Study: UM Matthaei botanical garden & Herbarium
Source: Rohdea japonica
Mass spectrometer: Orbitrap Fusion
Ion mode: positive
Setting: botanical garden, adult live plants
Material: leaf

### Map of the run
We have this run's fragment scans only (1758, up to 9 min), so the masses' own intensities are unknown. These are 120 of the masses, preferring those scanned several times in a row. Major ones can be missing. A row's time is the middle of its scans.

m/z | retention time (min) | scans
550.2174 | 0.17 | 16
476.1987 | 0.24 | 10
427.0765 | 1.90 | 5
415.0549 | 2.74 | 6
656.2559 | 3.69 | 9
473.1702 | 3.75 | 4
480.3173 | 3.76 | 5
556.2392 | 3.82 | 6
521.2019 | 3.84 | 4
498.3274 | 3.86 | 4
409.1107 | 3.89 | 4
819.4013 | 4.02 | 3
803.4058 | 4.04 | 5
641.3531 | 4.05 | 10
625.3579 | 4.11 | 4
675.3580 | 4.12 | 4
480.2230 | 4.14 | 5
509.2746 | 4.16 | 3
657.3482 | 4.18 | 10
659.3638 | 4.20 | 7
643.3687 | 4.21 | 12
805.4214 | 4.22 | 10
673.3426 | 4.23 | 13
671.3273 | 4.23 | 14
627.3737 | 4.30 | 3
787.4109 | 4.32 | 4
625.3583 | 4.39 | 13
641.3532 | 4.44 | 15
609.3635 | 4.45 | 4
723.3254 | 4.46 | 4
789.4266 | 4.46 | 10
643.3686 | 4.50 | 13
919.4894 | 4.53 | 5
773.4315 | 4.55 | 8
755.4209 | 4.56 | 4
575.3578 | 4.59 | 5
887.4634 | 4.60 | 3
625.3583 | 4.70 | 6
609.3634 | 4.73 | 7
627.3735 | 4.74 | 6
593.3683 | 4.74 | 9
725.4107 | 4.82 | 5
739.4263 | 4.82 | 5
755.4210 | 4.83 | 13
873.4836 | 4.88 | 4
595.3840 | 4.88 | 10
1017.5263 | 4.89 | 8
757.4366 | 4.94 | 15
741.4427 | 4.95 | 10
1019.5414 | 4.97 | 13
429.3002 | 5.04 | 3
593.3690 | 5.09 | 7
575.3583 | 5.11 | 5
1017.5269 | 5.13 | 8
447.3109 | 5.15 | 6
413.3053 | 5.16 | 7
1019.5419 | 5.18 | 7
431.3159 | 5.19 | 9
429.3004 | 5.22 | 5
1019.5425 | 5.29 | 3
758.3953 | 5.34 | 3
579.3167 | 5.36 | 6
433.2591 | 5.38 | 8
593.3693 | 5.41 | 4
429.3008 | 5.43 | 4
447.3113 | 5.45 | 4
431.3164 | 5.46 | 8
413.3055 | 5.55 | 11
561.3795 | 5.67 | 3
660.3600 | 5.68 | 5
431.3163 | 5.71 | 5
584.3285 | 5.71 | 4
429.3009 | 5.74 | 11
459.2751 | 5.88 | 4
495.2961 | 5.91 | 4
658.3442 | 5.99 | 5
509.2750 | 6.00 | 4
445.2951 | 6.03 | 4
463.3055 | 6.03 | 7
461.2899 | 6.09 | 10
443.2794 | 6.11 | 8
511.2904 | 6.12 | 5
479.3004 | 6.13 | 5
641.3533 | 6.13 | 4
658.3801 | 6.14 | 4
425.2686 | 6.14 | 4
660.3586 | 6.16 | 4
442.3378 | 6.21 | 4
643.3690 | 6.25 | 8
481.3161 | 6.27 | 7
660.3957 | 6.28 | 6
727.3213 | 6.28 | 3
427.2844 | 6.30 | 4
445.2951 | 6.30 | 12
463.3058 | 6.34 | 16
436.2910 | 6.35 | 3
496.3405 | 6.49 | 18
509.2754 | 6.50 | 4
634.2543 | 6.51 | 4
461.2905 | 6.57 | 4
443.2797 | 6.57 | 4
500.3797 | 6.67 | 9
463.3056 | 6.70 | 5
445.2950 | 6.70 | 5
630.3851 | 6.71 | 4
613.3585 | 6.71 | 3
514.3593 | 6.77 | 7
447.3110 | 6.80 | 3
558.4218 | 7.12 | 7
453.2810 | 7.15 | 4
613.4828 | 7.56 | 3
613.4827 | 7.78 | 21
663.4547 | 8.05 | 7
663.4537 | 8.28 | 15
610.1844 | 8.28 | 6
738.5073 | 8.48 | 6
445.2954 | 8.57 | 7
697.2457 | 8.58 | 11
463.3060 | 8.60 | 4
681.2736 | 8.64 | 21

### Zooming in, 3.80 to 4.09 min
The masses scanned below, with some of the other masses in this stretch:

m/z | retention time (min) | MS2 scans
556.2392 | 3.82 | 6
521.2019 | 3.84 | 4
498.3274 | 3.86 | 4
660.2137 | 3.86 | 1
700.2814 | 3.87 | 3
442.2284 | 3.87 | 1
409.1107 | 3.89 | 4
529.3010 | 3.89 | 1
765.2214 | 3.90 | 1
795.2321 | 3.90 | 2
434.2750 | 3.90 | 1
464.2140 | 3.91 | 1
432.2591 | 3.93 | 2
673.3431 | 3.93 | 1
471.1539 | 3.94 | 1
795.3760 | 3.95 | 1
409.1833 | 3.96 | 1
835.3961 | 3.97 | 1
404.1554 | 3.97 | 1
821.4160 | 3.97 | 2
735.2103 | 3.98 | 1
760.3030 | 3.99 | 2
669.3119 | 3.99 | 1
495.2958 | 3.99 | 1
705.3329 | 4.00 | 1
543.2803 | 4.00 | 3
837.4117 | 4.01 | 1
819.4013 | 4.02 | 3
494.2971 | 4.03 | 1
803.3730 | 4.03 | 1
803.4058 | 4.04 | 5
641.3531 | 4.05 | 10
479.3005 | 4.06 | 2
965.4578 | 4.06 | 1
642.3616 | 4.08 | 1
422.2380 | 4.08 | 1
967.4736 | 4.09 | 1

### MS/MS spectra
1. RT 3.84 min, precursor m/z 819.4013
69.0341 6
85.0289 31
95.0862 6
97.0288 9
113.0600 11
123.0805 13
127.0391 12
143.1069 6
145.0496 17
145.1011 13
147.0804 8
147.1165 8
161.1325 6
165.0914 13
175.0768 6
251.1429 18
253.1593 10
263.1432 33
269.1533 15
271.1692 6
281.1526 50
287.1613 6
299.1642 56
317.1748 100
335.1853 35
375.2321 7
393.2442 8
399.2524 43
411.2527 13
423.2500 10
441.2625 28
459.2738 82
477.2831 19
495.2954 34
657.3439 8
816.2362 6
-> C39H63O18+; most likely C39H62O18 as [M+H]+. No structure assigned.
Annotated peaks: 69.0341 C4H5O+ | 85.0289 C4H5O2+ | 95.0862 C7H11+ | 97.0288 C5H5O2+ | 113.0600 C6H9O2+ | 123.0805 C8H11O+ | 127.0391 C6H7O3+ | 143.1069 C8H15O2+ | 145.0496 C6H9O4+ | 145.1011 C11H13+ | 147.0804 C10H11O+ | 147.1165 C11H15+ | 161.1325 C12H17+ | 165.0914 C10H13O2+ | 251.1429 C18H19O+ | 253.1593 C18H21O+ | 263.1432 C19H19O+ | 269.1533 C18H21O2+ | 271.1692 C18H23O2+ | 299.1642 C19H23O3+ | 317.1748 C19H25O4+ | 335.1853 C19H27O5+ | 375.2321 C26H31O2+ | 399.2524 C25H35O4+ | 411.2527 C26H35O4+ | 459.2738 C27H39O6+ | 495.2954 C27H43O8+

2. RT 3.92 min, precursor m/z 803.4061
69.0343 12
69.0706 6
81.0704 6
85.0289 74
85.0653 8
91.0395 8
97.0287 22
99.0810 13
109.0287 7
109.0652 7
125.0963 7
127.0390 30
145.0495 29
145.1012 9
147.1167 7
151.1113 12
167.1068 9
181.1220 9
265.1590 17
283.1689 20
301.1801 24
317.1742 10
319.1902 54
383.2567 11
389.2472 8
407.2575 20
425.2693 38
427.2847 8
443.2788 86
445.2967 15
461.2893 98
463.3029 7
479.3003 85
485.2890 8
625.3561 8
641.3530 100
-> The ion is C39H63O17+.
Annotated peaks: 69.0343 C4H5O+ | 69.0706 C5H9+ | 81.0704 C6H9+ | 85.0289 C4H5O2+ | 85.0653 C5H9O+ | 91.0395 C3H7O3+ | 97.0287 C5H5O2+ | 99.0810 C6H11O+ | 109.0287 C6H5O2+ | 109.0652 C7H9O+ | 125.0963 C8H13O+ | 127.0390 C6H7O3+ | 145.0495 C6H9O4+ | 145.1012 C11H13+ | 147.1167 C11H15+ | 151.1113 C10H15O+ | 167.1068 C10H15O2+ | 181.1220 C11H17O2+ | 265.1590 C19H21O+ | 283.1689 C19H23O2+ | 301.1801 C19H25O3+ | 317.1742 C19H25O4+ | 319.1902 C19H27O4+ | 389.2472 C27H33O2+ | 407.2575 C27H35O3+ | 425.2693 C27H37O4+ | 427.2847 C27H39O4+ | 443.2788 C27H39O5+ | 461.2893 C27H41O6+ | 479.3003 C27H43O7+ | 485.2890 C29H41O6+ | 641.3530 C33H53O12+ loss of C6H10O5

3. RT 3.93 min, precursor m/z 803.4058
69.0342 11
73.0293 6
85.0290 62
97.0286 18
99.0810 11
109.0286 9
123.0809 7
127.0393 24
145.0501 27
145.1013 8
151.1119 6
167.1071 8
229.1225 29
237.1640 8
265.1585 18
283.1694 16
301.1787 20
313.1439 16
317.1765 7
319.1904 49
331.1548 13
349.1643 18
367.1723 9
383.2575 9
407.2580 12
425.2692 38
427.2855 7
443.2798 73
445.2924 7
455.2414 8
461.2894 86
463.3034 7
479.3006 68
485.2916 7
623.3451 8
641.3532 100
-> The ion is C39H63O17+.
Annotated peaks: 69.0342 C4H5O+ | 73.0293 C3H5O2+ | 85.0290 C4H5O2+ | 97.0286 C5H5O2+ | 99.0810 C6H11O+ | 109.0286 C6H5O2+ | 123.0809 C8H11O+ | 127.0393 C6H7O3+ | 145.0501 C6H9O4+ | 145.1013 C11H13+ | 151.1119 C10H15O+ | 167.1071 C10H15O2+ | 229.1225 C15H17O2+ | 237.1640 C18H21+ | 265.1585 C19H21O+ | 283.1694 C19H23O2+ | 313.1439 C19H21O4+ | 319.1904 C19H27O4+ | 331.1548 C19H23O5+ | 349.1643 C19H25O6+ | 383.2575 C25H35O3+ | 407.2580 C27H35O3+ | 425.2692 C27H37O4+ | 427.2855 C27H39O4+ | 443.2798 C27H39O5+ | 461.2894 C27H41O6+ | 479.3006 C27H43O7+ | 641.3532 C33H53O12+ loss of C6H10O5

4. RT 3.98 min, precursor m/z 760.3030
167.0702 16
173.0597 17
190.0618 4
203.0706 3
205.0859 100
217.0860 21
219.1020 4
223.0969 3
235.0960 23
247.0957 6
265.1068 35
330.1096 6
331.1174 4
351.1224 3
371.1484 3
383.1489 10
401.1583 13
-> C34H46O18, seen as [M+NH4]+. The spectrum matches Eleutheroside E, COc1cc(C2OCC3C(c4cc(OC)c(OC5OC(CO)C(O)C(O)C5O)c(OC)c4)OCC23)cc(OC)c1OC1OC(CO)C(O)C(O)C1O (MSI level 2). Isomers are not excluded.
Annotated peaks: 167.0702 C9H11O3+ | 173.0597 C11H9O2+ | 203.0706 C12H11O3+ | 205.0859 C12H13O3+ | 217.0860 C13H13O3+ | 219.1020 C13H15O3+ | 235.0960 C13H15O4+ | 247.0957 C14H15O4+ | 265.1068 C14H17O5+ | 331.1174 C18H19O6+ | 351.1224 C21H19O5+ | 371.1484 C21H23O6+ | 383.1489 C22H23O6+

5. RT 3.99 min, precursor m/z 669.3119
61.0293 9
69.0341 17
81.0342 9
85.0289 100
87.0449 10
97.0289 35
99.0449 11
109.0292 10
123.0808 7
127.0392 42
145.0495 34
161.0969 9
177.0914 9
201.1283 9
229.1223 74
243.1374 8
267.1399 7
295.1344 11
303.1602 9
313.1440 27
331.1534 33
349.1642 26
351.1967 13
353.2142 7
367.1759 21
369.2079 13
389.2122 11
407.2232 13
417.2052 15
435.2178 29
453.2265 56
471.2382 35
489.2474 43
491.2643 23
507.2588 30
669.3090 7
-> Tentative composition C33H49O14+.
Annotated peaks: 61.0293 C2H5O2+ | 69.0341 C4H5O+ | 81.0342 C5H5O+ | 85.0289 C4H5O2+ | 87.0449 C4H7O2+ | 97.0289 C5H5O2+ | 99.0449 C5H7O2+ | 109.0292 C6H5O2+ | 123.0808 C8H11O+ | 127.0392 C6H7O3+ | 145.0495 C6H9O4+ | 161.0969 C11H13O+ | 177.0914 C11H13O2+ | 201.1283 C14H17O+ | 229.1223 C15H17O2+ | 243.1374 C16H19O2+ | 303.1602 C18H23O4+ | 313.1440 C19H21O4+ | 331.1534 C19H23O5+ | 349.1642 C19H25O6+ | 351.1967 C23H27O3+ | 367.1759 C19H27O7+ | 471.2382 C27H35O7+ loss of C6H14O7 | 489.2474 C27H37O8+ loss of C6H12O6 | 491.2643 C27H39O8+ loss of C6H10O6 | 507.2588 C27H39O9+ loss of C6H10O5 | 669.3090 C33H49O14+ (precursor)

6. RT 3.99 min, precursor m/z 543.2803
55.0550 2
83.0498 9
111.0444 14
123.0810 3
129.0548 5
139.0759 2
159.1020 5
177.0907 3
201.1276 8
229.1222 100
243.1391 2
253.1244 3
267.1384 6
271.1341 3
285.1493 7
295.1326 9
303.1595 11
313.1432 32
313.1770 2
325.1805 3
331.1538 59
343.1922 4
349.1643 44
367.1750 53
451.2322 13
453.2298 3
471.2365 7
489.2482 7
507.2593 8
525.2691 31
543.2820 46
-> C27H43O11+; most likely C27H42O11 as [M+H]+. No structure assigned.
Annotated peaks: 83.0498 C5H7O+ | 111.0444 C6H7O2+ | 129.0548 C6H9O3+ | 159.1020 C8H15O3+ | 201.1276 C14H17O+ | 229.1222 C15H17O2+ | 267.1384 C18H19O2+ | 285.1493 C18H21O3+ | 295.1326 C19H19O3+ | 303.1595 C18H23O4+ | 349.1643 C19H25O6+ loss of C8H18O5 | 367.1750 C19H27O7+ loss of C8H16O4 | 451.2322 C24H35O8+ loss of C3H8O3 | 489.2482 C27H37O8+ loss of 3 H2O | 507.2593 C27H39O9+ loss of 2 H2O | 525.2691 C27H41O10+ loss of H2O | 543.2820 C27H43O11+ (precursor)

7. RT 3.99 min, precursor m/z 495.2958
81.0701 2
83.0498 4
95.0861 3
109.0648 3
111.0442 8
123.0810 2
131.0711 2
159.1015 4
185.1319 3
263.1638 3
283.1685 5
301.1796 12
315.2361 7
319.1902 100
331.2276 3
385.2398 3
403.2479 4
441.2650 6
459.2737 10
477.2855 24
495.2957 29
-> Tentative composition C27H43O8+. Likely class: Steroids and steroid derivatives.
Annotated peaks: 83.0498 C5H7O+ | 111.0442 C6H7O2+ | 301.1796 C19H25O3+ loss of C8H18O5 | 319.1902 C19H27O4+ loss of C8H16O4 | 441.2650 C27H37O5+ loss of 3 H2O | 459.2737 C27H39O6+ loss of 2 H2O | 477.2855 C27H41O7+ loss of H2O | 495.2957 C27H43O8+ (precursor)

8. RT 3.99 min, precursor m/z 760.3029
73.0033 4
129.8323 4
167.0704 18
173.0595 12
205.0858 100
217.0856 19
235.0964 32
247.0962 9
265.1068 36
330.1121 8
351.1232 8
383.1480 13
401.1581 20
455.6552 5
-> Eleutheroside E, C34H46O18, [M+NH4]+, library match (level 2). SMILES COc1cc(C2OCC3C(c4cc(OC)c(OC5OC(CO)C(O)C(O)C5O)c(OC)c4)OCC23)cc(OC)c1OC1OC(CO)C(O)C(O)C1O Regioisomers cannot be ruled out by MS2.
Annotated peaks: 167.0704 C9H11O3+ | 173.0595 C11H9O2+ | 205.0858 C12H13O3+ | 217.0856 C13H13O3+ | 235.0964 C13H15O4+ | 247.0962 C14H15O4+ | 265.1068 C14H17O5+ | 330.1121 C21H16NO3+ | 351.1232 C21H19O5+ | 383.1480 C22H23O6+

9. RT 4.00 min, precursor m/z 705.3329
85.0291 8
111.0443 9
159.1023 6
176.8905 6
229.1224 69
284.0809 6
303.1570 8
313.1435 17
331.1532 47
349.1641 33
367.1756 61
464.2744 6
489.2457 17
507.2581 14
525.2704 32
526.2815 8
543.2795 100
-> Tentative composition C33H53O16+.
Annotated peaks: 85.0291 C4H5O2+ | 111.0443 C6H7O2+ | 159.1023 C8H15O3+ | 229.1224 C15H17O2+ | 313.1435 C19H21O4+ | 331.1532 C19H23O5+ | 349.1641 C19H25O6+ | 367.1756 C19H27O7+ | 507.2581 C27H39O9+ loss of C6H14O7 | 525.2704 C27H41O10+ loss of C6H12O6 | 543.2795 C27H43O11+ loss of C6H10O5

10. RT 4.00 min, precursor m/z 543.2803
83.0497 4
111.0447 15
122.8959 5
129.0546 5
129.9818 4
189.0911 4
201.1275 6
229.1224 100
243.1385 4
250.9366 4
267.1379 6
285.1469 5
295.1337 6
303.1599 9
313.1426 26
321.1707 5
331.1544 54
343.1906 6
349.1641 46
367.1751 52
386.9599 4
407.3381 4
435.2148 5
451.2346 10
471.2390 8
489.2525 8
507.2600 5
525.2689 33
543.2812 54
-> C27H43O11+; most likely C27H42O11 as [M+H]+. No structure assigned.
Annotated peaks: 111.0447 C6H7O2+ | 129.0546 C6H9O3+ | 201.1275 C14H17O+ | 229.1224 C15H17O2+ | 243.1385 C16H19O2+ | 267.1379 C18H19O2+ | 295.1337 C19H19O3+ | 303.1599 C18H23O4+ | 321.1707 C18H25O5+ | 349.1641 C19H25O6+ loss of C8H18O5 | 367.1751 C19H27O7+ loss of C8H16O4 | 471.2390 C27H35O7+ | 507.2600 C27H39O9+ loss of 2 H2O | 525.2689 C27H41O10+ loss of H2O | 543.2812 C27H43O11+ (precursor)

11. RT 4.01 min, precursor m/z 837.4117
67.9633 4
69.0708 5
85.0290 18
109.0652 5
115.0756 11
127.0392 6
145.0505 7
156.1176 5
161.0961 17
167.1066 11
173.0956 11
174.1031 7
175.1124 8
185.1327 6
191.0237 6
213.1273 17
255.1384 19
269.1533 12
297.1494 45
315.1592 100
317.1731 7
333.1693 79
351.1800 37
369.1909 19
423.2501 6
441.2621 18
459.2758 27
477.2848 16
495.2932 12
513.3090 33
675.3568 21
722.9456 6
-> Tentative composition C39H65O19+.
Annotated peaks: 69.0708 C5H9+ | 85.0290 C4H5O2+ | 109.0652 C7H9O+ | 115.0756 C6H11O2+ | 127.0392 C6H7O3+ | 145.0505 C6H9O4+ | 161.0961 C11H13O+ | 167.1066 C10H15O2+ | 173.0956 C12H13O+ | 175.1124 C12H15O+ | 185.1327 C14H17+ | 213.1273 C15H17O+ | 255.1384 C17H19O2+ | 269.1533 C18H21O2+ | 297.1494 C19H21O3+ | 315.1592 C19H23O4+ | 333.1693 C19H25O5+ | 351.1800 C19H27O6+ | 369.1909 C19H29O7+ | 477.2848 C27H41O7+

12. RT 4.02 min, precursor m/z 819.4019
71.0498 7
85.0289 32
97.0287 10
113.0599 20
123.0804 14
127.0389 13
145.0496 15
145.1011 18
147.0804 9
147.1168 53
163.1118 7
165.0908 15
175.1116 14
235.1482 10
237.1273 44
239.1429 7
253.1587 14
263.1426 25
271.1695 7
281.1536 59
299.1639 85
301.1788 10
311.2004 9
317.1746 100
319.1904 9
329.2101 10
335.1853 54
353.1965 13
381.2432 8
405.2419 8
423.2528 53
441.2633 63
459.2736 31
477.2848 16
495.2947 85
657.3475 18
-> C39H63O18+; most likely C39H62O18 as [M+H]+. No structure assigned.
Annotated peaks: 71.0498 C4H7O+ | 85.0289 C4H5O2+ | 97.0287 C5H5O2+ | 113.0599 C6H9O2+ | 123.0804 C8H11O+ | 127.0389 C6H7O3+ | 145.0496 C6H9O4+ | 145.1011 C11H13+ | 147.0804 C10H11O+ | 147.1168 C11H15+ | 163.1118 C11H15O+ | 165.0908 C10H13O2+ | 175.1116 C12H15O+ | 235.1482 C18H19+ | 237.1273 C17H17O+ | 239.1429 C17H19O+ | 253.1587 C18H21O+ | 263.1426 C19H19O+ | 271.1695 C18H23O2+ | 281.1536 C19H21O2+ | 299.1639 C19H23O3+ | 311.2004 C21H27O2+ | 317.1746 C19H25O4+ | 319.1904 C19H27O4+ | 335.1853 C19H27O5+ | 353.1965 C19H29O6+ | 381.2432 C25H33O3+ | 405.2419 C27H33O3+ | 423.2528 C27H35O4+ | 441.2633 C27H37O5+ | 459.2736 C27H39O6+ | 477.2848 C27H41O7+ | 495.2947 C27H43O8+ | 657.3475 C33H53O13+ loss of C6H10O5

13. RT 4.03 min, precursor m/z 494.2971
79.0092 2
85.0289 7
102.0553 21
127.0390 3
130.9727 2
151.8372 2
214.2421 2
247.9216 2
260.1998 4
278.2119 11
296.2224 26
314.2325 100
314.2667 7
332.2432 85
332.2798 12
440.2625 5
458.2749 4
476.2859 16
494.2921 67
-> Losses from the precursor: H2O to 476.2859, C6H10O5 to 332.2432, C6H12O6 to 314.2325. Tentative formulas, best first: C23H44NO10+, score 0.84. Top candidate: [M+H]+ of C23H43NO10. Assuming C23H44NO10+: assigned product ions: 476.2859 C23H42NO9+, 458.2749 C23H40NO8+, 332.2798 C18H38NO4+, 332.2432 C17H34NO5+, 314.2325 C17H32NO4+, 296.2224 C17H30NO3+, 102.0553 C4H8NO2+, 85.0289 C4H5O2+. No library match.

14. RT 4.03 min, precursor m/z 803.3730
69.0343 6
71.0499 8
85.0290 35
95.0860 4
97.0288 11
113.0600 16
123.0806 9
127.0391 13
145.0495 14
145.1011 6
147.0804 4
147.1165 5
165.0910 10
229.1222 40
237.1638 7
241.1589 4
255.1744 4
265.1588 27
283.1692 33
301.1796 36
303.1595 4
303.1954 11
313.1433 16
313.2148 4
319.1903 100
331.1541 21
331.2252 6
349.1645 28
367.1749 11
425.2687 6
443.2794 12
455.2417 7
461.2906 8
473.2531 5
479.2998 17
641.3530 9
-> Low-mass fragments fit 147.1165 C11H15+, 145.1011 C11H13+, 145.0495 C6H9O4+, 127.0391 C6H7O3+, 123.0806 C8H11O+, 113.0600 C6H9O2+, 97.0288 C5H5O2+. Formula: undetermined. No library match.

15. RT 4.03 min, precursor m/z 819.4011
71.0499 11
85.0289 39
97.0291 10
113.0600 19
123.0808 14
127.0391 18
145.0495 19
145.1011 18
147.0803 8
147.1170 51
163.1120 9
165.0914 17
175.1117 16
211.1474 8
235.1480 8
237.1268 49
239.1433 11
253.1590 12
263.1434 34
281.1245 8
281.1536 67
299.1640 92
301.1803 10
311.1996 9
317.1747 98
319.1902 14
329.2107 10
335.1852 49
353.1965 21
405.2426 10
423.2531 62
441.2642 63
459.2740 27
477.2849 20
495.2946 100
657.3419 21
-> C39H63O18+; most likely C39H62O18 as [M+H]+. No structure assigned.
Annotated peaks: 71.0499 C4H7O+ | 85.0289 C4H5O2+ | 97.0291 C5H5O2+ | 113.0600 C6H9O2+ | 123.0808 C8H11O+ | 127.0391 C6H7O3+ | 145.0495 C6H9O4+ | 145.1011 C11H13+ | 147.0803 C10H11O+ | 147.1170 C11H15+ | 163.1120 C11H15O+ | 165.0914 C10H13O2+ | 175.1117 C12H15O+ | 211.1474 C16H19+ | 235.1480 C18H19+ | 237.1268 C17H17O+ | 239.1433 C17H19O+ | 253.1590 C18H21O+ | 263.1434 C19H19O+ | 281.1536 C19H21O2+ | 299.1640 C19H23O3+ | 301.1803 C19H25O3+ | 317.1747 C19H25O4+ | 319.1902 C19H27O4+ | 329.2107 C21H29O3+ | 335.1852 C19H27O5+ | 353.1965 C19H29O6+ | 405.2426 C27H33O3+ | 423.2531 C27H35O4+ | 441.2642 C27H37O5+ | 459.2740 C27H39O6+ | 477.2849 C27H41O7+ | 495.2946 C27H43O8+

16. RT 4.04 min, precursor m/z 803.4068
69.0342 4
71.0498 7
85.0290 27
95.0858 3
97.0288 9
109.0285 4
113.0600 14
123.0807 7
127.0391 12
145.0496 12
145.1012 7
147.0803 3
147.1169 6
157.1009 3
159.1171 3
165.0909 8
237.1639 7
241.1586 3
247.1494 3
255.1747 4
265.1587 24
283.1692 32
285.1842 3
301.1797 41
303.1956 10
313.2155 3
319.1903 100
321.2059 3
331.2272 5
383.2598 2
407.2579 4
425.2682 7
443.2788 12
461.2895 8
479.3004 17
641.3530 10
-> The ion is C39H63O17+.
Annotated peaks: 69.0342 C4H5O+ | 71.0498 C4H7O+ | 85.0290 C4H5O2+ | 97.0288 C5H5O2+ | 113.0600 C6H9O2+ | 123.0807 C8H11O+ | 127.0391 C6H7O3+ | 145.0496 C6H9O4+ | 145.1012 C11H13+ | 147.1169 C11H15+ | 165.0909 C10H13O2+ | 237.1639 C18H21+ | 265.1587 C19H21O+ | 283.1692 C19H23O2+ | 301.1797 C19H25O3+ | 303.1956 C19H27O3+ | 319.1903 C19H27O4+ | 331.2272 C21H31O3+ | 407.2579 C27H35O3+ | 425.2682 C27H37O4+ | 443.2788 C27H39O5+ | 461.2895 C27H41O6+ | 479.3004 C27H43O7+ | 641.3530 C33H53O12+ loss of C6H10O5

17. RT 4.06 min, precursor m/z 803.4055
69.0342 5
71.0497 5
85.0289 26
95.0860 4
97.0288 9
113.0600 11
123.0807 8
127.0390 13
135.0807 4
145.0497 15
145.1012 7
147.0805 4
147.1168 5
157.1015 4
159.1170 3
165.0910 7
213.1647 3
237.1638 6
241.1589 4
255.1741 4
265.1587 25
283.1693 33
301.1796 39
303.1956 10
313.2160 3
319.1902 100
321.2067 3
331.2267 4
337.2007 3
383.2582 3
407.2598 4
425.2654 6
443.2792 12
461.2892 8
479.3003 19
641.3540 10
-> The ion is C39H63O17+. Likely class: Steroids and steroid derivatives.
Annotated peaks: 69.0342 C4H5O+ | 71.0497 C4H7O+ | 85.0289 C4H5O2+ | 95.0860 C7H11+ | 97.0288 C5H5O2+ | 113.0600 C6H9O2+ | 123.0807 C8H11O+ | 127.0390 C6H7O3+ | 145.0497 C6H9O4+ | 145.1012 C11H13+ | 147.1168 C11H15+ | 165.0910 C10H13O2+ | 237.1638 C18H21+ | 241.1589 C17H21O+ | 265.1587 C19H21O+ | 283.1693 C19H23O2+ | 301.1796 C19H25O3+ | 303.1956 C19H27O3+ | 319.1902 C19H27O4+ | 331.2267 C21H31O3+ | 443.2792 C27H39O5+ | 461.2892 C27H41O6+ | 479.3003 C27H43O7+ | 641.3540 C33H53O12+ loss of C6H10O5

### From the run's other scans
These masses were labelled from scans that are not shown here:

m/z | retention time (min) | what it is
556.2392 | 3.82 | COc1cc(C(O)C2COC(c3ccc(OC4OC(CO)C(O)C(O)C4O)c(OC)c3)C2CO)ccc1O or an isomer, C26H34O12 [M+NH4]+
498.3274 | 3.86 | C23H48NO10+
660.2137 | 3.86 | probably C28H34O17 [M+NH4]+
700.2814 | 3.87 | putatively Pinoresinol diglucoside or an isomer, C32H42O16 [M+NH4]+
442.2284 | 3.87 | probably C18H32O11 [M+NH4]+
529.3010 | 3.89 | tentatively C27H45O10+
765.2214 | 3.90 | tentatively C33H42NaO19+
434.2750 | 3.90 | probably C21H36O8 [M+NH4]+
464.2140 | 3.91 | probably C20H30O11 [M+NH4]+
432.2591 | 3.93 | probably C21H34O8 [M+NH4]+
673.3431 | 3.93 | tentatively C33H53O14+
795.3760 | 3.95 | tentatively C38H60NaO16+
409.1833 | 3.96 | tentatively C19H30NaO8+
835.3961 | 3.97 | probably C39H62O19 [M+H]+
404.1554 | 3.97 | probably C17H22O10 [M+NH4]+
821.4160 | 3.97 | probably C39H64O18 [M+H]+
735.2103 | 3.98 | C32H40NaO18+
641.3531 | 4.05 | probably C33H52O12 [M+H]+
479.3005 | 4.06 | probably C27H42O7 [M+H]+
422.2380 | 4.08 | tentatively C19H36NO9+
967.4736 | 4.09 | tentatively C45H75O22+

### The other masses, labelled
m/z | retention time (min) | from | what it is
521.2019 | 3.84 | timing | probably [M+H-H2O]+ of the molecule that gives 556.2392 (C26H34O12)
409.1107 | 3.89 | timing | probably [M+Na]+ of the molecule that gives 404.1554 (C17H22O10)
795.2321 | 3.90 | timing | probably [2M+Na]+ of the molecule that gives 404.1554 (C17H22O10)
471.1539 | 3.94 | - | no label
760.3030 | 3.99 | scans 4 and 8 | putatively Eleutheroside E or an isomer, C34H46O18 [M+NH4]+
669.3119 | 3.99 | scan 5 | tentatively C33H49O14+
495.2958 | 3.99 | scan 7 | tentatively C27H43O8+
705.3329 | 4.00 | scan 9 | tentatively C33H53O16+
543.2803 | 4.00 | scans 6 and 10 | probably C27H42O11 [M+H]+
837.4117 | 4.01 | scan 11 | tentatively C39H65O19+
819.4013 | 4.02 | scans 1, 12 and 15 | probably C39H62O18 [M+H]+
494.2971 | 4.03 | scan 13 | no label
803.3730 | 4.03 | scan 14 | no label
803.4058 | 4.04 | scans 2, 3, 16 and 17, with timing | probably [M+H-H2O]+ of the molecule that gives 821.4160 (C39H64O18)
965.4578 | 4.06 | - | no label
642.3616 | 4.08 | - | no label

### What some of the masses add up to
- At 3.82 min, 2 masses probably come from one molecule, COc1cc(C(O)C2COC(c3ccc(OC4OC(CO)C(O)C(O)C4O)c(OC)c3)C2CO)ccc1O or an isomer (C26H34O12): 556.2392 [M+NH4]+ and 521.2019 [M+H-H2O]+.
- At 3.97 min, 3 masses probably come from one molecule, C17H22O10: 404.1554 [M+NH4]+, 409.1107 [M+Na]+ and 795.2321 [2M+Na]+.
- At 3.97 min, 2 masses probably come from one molecule, C39H64O18: 821.4160 [M+H]+ and 803.4058 [M+H-H2O]+.